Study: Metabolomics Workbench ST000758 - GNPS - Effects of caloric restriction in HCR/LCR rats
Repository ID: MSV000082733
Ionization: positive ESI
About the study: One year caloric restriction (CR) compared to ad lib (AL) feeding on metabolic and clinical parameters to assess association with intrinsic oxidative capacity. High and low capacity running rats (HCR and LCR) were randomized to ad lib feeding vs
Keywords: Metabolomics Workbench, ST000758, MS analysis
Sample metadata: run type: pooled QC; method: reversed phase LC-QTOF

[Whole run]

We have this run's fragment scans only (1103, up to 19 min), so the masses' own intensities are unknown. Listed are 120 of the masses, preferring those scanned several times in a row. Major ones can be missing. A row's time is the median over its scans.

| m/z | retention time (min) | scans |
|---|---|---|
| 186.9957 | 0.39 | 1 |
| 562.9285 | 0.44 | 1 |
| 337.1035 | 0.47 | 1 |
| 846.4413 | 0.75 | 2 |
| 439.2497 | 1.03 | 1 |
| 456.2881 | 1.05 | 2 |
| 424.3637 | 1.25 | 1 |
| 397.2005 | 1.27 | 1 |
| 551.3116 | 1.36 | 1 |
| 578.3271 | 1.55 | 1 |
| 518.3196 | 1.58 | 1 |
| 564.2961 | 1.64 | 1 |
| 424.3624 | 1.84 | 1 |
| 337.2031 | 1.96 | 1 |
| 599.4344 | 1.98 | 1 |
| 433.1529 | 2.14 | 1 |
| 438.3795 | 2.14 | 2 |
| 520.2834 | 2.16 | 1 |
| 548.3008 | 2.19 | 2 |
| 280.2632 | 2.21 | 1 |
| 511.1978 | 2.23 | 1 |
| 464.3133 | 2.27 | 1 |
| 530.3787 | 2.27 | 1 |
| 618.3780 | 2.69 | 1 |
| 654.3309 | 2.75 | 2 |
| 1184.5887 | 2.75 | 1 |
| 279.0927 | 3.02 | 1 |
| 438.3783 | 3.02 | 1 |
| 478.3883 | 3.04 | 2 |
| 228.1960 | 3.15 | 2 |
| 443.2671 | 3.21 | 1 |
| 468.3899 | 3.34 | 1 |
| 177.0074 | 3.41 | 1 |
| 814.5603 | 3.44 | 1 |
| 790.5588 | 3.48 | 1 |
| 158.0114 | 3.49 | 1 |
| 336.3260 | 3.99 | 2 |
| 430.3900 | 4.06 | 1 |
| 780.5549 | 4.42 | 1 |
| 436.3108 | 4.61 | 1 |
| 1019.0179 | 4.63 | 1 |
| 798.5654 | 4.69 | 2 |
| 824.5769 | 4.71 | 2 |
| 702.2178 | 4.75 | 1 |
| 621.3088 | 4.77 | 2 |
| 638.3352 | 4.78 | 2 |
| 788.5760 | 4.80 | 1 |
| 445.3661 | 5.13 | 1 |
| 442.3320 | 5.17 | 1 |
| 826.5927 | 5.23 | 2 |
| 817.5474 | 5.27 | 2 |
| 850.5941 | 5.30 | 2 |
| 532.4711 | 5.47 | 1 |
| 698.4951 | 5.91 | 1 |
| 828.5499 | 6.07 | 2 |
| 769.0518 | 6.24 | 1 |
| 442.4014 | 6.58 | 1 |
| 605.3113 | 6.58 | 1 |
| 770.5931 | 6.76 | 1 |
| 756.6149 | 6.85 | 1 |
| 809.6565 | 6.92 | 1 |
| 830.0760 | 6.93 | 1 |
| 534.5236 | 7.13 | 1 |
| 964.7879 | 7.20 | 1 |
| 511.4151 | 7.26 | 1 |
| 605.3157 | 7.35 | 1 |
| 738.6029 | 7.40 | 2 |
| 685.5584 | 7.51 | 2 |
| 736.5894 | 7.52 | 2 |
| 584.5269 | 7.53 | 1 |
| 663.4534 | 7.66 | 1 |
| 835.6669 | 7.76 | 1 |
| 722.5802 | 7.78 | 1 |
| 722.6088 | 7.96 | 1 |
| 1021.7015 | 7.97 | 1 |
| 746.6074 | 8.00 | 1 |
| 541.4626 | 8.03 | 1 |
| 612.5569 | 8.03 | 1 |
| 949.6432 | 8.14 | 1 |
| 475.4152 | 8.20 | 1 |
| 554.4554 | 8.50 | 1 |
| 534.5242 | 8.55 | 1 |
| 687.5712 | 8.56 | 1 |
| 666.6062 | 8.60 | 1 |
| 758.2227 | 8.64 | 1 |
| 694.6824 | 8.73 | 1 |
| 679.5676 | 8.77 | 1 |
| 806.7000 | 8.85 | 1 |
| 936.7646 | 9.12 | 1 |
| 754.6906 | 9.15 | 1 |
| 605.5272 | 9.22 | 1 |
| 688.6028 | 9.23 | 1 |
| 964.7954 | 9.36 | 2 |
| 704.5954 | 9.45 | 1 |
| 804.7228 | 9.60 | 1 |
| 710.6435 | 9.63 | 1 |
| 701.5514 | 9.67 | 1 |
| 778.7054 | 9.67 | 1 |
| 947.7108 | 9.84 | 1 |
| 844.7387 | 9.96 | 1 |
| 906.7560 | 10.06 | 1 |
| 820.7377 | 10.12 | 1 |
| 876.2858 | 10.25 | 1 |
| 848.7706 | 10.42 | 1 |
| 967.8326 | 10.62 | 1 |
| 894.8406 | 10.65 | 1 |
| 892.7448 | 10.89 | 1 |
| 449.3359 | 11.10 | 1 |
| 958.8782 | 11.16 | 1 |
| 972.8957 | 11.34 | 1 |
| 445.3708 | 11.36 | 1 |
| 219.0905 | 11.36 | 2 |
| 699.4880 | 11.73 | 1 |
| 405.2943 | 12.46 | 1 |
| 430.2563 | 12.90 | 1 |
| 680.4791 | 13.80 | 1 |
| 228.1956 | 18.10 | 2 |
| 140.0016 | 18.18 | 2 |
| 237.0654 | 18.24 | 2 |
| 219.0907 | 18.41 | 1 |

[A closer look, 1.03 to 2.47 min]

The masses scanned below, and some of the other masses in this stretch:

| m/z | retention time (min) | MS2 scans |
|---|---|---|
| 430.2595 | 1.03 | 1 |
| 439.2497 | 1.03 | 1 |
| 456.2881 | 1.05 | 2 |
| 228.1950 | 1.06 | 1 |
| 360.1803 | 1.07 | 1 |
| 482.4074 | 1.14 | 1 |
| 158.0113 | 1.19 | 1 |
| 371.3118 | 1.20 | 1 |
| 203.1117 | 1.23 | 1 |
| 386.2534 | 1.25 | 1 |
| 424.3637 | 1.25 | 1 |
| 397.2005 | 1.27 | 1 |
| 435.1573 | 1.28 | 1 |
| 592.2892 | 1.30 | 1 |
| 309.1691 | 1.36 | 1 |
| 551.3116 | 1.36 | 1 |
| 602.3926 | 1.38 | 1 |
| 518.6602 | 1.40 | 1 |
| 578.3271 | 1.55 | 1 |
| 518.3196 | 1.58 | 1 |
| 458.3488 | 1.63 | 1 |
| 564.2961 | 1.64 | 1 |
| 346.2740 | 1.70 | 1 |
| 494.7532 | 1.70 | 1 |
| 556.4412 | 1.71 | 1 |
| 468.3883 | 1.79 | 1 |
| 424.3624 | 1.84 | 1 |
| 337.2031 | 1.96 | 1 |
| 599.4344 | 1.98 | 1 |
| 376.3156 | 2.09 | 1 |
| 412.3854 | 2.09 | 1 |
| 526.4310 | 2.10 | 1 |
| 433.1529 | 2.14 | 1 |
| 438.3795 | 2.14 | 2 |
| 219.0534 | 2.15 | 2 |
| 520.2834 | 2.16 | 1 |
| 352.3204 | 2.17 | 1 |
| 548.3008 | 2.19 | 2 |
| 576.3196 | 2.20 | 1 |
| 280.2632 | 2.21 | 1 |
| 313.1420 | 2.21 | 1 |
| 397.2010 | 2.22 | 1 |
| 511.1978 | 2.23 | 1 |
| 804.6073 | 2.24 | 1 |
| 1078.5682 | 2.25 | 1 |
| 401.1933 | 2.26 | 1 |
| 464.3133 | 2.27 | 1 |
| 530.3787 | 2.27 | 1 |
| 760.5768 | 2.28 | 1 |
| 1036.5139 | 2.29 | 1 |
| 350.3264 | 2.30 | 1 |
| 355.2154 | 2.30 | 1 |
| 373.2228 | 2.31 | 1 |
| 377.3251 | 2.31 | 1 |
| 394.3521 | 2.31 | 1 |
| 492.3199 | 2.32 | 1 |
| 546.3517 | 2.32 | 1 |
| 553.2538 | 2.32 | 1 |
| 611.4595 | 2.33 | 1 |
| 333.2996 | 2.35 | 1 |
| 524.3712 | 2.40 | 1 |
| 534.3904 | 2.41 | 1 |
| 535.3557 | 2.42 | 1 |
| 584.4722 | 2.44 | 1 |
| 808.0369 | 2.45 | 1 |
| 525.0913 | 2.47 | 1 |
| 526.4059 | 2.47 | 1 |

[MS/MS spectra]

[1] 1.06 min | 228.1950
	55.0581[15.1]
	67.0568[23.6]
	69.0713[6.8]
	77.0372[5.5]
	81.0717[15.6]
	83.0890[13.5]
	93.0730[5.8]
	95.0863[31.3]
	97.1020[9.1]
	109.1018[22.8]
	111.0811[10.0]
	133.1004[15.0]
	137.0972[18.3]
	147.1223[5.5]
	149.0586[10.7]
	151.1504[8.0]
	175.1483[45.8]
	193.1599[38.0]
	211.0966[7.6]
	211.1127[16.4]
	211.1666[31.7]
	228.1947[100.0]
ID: Low-mass fragments fit 111.0811 C7H11O+, 109.1018 C8H13+, 97.1020 C7H13+, 95.0863 C7H11+. No confident formula. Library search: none.

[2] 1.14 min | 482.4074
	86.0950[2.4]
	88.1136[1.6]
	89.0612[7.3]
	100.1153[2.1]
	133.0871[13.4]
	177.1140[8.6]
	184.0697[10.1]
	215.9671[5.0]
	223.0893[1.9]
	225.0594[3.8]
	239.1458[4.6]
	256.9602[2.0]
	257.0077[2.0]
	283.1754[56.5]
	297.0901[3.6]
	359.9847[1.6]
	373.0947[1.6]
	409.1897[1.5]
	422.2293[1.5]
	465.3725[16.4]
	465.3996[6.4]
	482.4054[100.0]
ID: Ion C25H56NO7+, likely [M+NH4]+ of C25H52O7; structure open. This scan alone may not settle the call.
Candidates for C25H52O7 [M+NH4]+, with the chance of each: CCCCCCCCCCCCCOCCOCCOCCOCCOCCOCCO: 16%; CCCCCCCCCCCC(C)OCCOCCOCCOCCOCCOCCO (in silico): 7%; none of these: 77%
Peak formulas, by exact mass: m/z 283.1754 C12H27O7+ (loss of C13H29N); m/z 482.4054 C25H56NO7+ (precursor)

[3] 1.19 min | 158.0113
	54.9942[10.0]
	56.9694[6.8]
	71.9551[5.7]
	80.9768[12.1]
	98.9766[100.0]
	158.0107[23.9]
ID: Likely inorganic or metal-containing ion.

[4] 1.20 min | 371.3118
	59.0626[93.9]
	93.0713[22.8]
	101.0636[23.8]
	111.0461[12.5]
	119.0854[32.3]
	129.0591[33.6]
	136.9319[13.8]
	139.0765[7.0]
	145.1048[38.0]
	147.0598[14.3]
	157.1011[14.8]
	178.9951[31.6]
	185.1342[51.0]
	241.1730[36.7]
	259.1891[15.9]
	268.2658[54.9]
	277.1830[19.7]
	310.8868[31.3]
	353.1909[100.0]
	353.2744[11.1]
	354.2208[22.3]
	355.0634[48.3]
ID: Low-mass fragments fit 157.1011 C12H13+, 139.0765 C8H11O2+, 119.0854 C9H11+. No confident formula. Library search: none.

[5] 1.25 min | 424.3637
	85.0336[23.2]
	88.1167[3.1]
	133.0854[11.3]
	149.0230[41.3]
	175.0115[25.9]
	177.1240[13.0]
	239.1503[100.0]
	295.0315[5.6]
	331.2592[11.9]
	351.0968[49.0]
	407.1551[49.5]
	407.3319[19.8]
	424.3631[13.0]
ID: Likely Laureth-5, CCCCCCCCCCCCOCCOCCOCCOCCOCCO or a close isomer (C22H46O6, [M+NH4]+).

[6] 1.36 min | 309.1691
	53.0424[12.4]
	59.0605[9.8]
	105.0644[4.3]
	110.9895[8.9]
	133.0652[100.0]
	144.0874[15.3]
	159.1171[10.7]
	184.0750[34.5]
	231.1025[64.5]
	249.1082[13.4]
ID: Low-mass fragments fit 159.1171 C12H15+, 59.0605 C2H7N2+. No confident formula. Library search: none.

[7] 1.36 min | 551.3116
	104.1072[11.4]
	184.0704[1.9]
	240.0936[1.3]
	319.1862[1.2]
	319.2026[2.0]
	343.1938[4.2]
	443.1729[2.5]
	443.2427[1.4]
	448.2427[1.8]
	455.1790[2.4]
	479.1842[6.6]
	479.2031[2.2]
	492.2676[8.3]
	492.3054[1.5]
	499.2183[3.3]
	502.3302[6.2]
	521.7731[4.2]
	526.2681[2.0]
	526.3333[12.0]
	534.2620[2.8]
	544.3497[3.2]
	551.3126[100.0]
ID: Low-mass fragments fit 104.1072 C5H14NO+. No confident formula. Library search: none.

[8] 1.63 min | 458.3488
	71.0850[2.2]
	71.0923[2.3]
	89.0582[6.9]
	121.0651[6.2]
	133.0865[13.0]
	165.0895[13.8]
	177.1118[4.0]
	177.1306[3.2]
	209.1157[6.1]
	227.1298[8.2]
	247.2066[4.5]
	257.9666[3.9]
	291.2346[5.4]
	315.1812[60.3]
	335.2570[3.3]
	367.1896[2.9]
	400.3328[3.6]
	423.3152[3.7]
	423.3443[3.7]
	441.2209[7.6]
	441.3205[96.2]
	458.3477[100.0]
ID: Ranked ion formulas (unconfirmed): C25H48NO6+, score 0.59. If right, neutral C25H44O6, [M+NH4]+. Assuming C25H48NO6+: assigned ions: 441.3205 C25H45O6+, 315.1812 C16H27O6+, 247.2066 C17H27O+, 121.0651 C8H9O+. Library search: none.

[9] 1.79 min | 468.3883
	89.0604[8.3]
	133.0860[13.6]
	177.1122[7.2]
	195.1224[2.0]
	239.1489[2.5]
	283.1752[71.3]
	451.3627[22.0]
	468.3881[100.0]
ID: Precursor loses NH3 to 451.3627. Low-mass fragments fit 89.0604 C4H9O2+. No confident formula. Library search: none.

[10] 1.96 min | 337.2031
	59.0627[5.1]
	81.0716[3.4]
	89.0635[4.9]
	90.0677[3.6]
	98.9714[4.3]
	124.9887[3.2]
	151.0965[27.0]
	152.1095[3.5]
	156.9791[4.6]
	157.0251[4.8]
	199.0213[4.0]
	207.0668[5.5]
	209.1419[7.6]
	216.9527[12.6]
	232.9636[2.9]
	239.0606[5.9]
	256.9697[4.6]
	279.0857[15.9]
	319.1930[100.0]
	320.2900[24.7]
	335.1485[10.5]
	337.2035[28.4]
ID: Precursor loses H2O to 319.1930. Ranked ion formulas (unconfirmed): C20H25N4O+, score 0.09. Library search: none.

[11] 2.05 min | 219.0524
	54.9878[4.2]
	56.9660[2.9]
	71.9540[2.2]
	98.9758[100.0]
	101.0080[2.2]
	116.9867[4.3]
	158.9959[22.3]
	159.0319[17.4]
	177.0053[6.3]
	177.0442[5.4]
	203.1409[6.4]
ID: Likely metal adduct ion.

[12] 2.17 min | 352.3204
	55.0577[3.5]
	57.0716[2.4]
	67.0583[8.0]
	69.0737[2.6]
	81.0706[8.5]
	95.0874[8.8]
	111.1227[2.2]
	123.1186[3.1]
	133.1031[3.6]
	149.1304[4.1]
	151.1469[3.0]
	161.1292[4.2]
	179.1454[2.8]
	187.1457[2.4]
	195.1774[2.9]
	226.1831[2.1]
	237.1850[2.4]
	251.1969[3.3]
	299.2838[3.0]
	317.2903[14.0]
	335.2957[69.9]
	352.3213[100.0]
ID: Precursor loses NH3 to 335.2957. Ranked ion formulas (unconfirmed): C22H42NO2+, score 0.67. If right, neutral C22H41NO2, [M+H]+. Assuming C22H42NO2+: assigned product ions: 335.2957 C22H39O2+, 81.0706 C6H9+. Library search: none.

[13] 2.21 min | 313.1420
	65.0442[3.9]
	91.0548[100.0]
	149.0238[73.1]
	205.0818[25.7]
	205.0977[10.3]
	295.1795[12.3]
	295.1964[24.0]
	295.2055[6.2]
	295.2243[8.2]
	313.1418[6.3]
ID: [M+H]+ of C19H20O4; a weak lead is Benzyl butyl phthalate, CCCCOC(=O)c1ccccc1C(=O)OCc1ccccc1 or something close to it. This scan alone may not settle the call.
Peak formulas, by exact mass: m/z 91.0548 C7H7+; m/z 149.0238 C8H5O3+ (loss of C11H16O); m/z 313.1418 C19H21O4+ (precursor)

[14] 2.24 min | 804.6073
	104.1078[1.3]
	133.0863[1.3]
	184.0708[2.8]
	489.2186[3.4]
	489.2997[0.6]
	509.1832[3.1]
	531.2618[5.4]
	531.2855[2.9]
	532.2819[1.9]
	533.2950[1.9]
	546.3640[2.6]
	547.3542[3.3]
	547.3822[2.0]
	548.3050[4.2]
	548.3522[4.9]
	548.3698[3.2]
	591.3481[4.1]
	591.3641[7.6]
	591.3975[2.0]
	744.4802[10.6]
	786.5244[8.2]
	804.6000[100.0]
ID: Low-mass fragments fit 133.0863 C6H13O3+, 104.1078 C5H14NO+. No confident formula. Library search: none.

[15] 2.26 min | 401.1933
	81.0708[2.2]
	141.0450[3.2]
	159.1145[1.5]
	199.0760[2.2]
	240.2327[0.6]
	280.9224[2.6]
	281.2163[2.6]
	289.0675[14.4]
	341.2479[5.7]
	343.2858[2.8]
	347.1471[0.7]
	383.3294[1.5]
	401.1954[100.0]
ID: Ion C21H30NaO6+, likely [M+Na]+ of C21H30O6; structure open.

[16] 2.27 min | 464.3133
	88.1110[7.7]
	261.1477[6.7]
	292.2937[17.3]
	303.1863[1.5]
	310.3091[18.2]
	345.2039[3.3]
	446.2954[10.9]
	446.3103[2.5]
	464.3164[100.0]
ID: Ion formula C23H47NO6P+; adduct and structure open. This scan alone may not settle the call.

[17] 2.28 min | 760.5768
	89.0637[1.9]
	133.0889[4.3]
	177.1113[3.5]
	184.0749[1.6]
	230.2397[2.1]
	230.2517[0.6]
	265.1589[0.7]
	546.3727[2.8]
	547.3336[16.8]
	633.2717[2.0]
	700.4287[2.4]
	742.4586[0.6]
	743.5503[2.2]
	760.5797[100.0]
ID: Tentative composition C38H82NO13+. This spectrum alone may not be enough to confirm it.
Peak formulas, by exact mass: m/z 547.3336 C24H51O13+; m/z 743.5503 C38H79O13+ (loss of NH3); m/z 760.5797 C38H82NO13+ (precursor)

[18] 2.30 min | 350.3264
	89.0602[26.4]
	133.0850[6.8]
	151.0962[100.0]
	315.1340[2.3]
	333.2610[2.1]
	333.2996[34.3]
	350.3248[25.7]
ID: [M+NH4]+ of C19H40O4; a weak lead is 2-[2-(2-tridecoxyethoxy)ethoxy]ethanol, CCCCCCCCCCCCCOCCOCCOCCO or something close to it.
Peak formulas, by exact mass: m/z 151.0962 C6H15O4+ (loss of C13H29N); m/z 333.2996 C19H41O4+ (loss of NH3); m/z 350.3248 C19H44NO4+ (precursor)

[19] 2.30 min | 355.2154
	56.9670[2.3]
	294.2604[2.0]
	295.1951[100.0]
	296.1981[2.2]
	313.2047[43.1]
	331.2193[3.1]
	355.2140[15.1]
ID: Precursor loses C2H2O to 313.2047, C2H4O2 to 295.1951. No confident formula. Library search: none.

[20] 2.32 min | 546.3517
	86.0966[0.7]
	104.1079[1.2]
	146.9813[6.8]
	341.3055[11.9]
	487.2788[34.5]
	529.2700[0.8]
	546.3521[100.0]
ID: Probably LPC 18:0, C26H54NO7P, as [M+Na]+.
Peak formulas, by exact mass: m/z 146.9813 C2H5NaO4P+; m/z 341.3055 C21H41O3+; m/z 487.2788 C23H45NaO7P+ (loss of C3H9N); m/z 546.3521 C26H54NNaO7P+ (precursor)

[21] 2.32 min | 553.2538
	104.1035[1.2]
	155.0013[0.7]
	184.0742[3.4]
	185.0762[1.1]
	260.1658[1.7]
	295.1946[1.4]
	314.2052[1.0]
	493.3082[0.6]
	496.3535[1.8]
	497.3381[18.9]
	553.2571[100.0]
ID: Tentative composition C33H38NaO6+. Another ion of the same compound would help confirm this.

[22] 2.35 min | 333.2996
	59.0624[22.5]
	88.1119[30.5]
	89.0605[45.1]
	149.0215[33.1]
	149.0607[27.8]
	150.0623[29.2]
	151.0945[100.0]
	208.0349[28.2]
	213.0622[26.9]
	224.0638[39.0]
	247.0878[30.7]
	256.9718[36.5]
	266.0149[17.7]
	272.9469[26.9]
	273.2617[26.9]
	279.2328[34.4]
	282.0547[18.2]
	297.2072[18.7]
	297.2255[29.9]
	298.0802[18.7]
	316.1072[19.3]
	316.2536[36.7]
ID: Comes out with scan 18, and the two masses fit one molecule, C19H40O4, as [M+NH4]+ there and [M+H]+ here. The ion is then C19H41O4+.

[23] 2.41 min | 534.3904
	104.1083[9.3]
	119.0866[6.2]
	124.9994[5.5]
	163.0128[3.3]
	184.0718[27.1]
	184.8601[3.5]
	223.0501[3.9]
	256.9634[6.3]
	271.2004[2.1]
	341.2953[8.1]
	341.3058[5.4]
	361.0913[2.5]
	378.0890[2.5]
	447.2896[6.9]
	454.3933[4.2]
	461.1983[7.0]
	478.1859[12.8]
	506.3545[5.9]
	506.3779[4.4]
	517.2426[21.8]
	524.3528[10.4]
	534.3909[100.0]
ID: Tentative composition C28H57NO6P+.

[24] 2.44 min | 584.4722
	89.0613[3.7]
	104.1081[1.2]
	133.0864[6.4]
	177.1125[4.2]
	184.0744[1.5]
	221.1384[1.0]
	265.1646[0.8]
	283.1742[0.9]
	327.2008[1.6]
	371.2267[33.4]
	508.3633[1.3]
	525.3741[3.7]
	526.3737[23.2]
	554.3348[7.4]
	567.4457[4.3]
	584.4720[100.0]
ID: Precursor loses NH3 to 567.4457. Low-mass fragments fit 133.0864 C6H13O3+. No confident formula. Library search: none.

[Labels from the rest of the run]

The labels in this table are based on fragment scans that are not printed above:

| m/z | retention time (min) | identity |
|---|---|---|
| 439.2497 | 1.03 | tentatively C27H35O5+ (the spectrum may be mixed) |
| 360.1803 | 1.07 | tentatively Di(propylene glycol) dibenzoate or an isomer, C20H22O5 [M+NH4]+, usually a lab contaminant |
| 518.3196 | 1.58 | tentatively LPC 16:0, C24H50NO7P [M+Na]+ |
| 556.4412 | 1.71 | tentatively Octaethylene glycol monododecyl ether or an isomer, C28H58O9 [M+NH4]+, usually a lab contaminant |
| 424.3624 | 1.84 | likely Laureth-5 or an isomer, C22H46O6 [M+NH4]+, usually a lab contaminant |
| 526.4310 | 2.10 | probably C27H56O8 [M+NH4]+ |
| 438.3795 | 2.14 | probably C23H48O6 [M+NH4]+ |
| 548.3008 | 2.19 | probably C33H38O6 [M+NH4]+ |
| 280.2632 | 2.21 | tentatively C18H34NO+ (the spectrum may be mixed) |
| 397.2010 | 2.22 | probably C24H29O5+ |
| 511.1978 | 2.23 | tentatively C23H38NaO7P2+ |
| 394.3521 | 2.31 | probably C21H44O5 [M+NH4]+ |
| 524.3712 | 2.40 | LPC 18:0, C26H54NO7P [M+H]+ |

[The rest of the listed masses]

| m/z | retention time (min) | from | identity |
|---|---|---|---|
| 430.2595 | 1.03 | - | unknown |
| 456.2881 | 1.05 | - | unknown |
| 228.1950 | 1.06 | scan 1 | unknown |
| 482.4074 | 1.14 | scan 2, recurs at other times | probably C25H52O7 [M+NH4]+ (perhaps background, or a peak's tail) |
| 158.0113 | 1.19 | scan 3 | probably an inorganic or metal-containing ion |
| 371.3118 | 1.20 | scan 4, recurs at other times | unknown (perhaps background, or a peak's tail) |
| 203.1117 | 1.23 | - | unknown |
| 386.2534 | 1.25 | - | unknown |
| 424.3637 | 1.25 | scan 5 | likely Laureth-5 or an isomer, C22H46O6 [M+NH4]+, usually a lab contaminant |
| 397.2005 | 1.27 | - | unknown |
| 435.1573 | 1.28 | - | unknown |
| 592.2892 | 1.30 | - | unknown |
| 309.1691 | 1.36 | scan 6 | unknown |
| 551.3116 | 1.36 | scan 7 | unknown |
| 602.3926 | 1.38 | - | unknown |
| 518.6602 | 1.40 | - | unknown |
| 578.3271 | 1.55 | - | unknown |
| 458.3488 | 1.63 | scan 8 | unknown |
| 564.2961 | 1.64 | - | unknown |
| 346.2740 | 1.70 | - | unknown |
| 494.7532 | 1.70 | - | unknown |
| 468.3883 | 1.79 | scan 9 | unknown |
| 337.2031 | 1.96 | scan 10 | unknown |
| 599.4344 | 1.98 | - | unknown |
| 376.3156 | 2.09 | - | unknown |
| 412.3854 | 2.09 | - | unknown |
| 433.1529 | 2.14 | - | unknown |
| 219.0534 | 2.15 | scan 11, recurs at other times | probably a metal adduct ion (perhaps background, or a peak's tail) |
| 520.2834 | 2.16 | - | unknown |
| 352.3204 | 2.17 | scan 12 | unknown |
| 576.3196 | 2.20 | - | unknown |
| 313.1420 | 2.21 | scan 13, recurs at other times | tentatively Benzyl butyl phthalate or an isomer, C19H20O4 [M+H]+, usually a lab contaminant (perhaps background, or a peak's tail) |
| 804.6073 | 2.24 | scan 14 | unknown |
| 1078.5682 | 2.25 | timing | probably [2M+NH4]+ of the molecule that gives 548.3008 (C33H38O6) |
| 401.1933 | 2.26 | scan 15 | probably C21H30O6 [M+Na]+ |
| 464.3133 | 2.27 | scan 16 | probably C23H47NO6P+ |
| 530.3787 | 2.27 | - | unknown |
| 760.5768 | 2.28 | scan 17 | tentatively C38H82NO13+ |
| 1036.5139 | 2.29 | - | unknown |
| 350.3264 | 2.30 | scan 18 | tentatively 2-[2-(2-tridecoxyethoxy)ethoxy]ethanol or an isomer, C19H40O4 [M+NH4]+, usually a lab contaminant |
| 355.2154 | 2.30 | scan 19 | unknown |
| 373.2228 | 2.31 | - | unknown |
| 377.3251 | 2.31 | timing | probably [M+H]+ of the molecule that gives 394.3521 (C21H44O5) |
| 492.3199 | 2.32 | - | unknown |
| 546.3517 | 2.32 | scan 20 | likely LPC 18:0, C26H54NO7P [M+Na]+ |
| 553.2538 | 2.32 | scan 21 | tentatively C33H38NaO6+ |
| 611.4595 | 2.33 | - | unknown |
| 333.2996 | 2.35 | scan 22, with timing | probably [M+H]+ of the molecule that gives 350.3264 (tentatively 2-[2-(2-tridecoxyethoxy)ethoxy]ethanol or an isomer), usually a lab contaminant |
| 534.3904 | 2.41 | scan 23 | tentatively C28H57NO6P+ |
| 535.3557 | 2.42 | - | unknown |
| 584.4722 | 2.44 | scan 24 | unknown |
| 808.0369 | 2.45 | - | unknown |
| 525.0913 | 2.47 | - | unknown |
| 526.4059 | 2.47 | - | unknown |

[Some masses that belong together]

- At 2.19 min, 2 masses probably come from one molecule, C33H38O6: 548.3008 [M+NH4]+ and 1078.5682 [2M+NH4]+.
- At 2.30 min, 2 masses probably come from one molecule, tentatively 2-[2-(2-tridecoxyethoxy)ethoxy]ethanol or an isomer (C19H40O4), usually a lab contaminant: 350.3264 [M+NH4]+ and 333.2996 [M+H]+.
- At 2.31 min, 2 masses probably come from one molecule, C21H44O5: 394.3521 [M+NH4]+ and 377.3251 [M+H]+.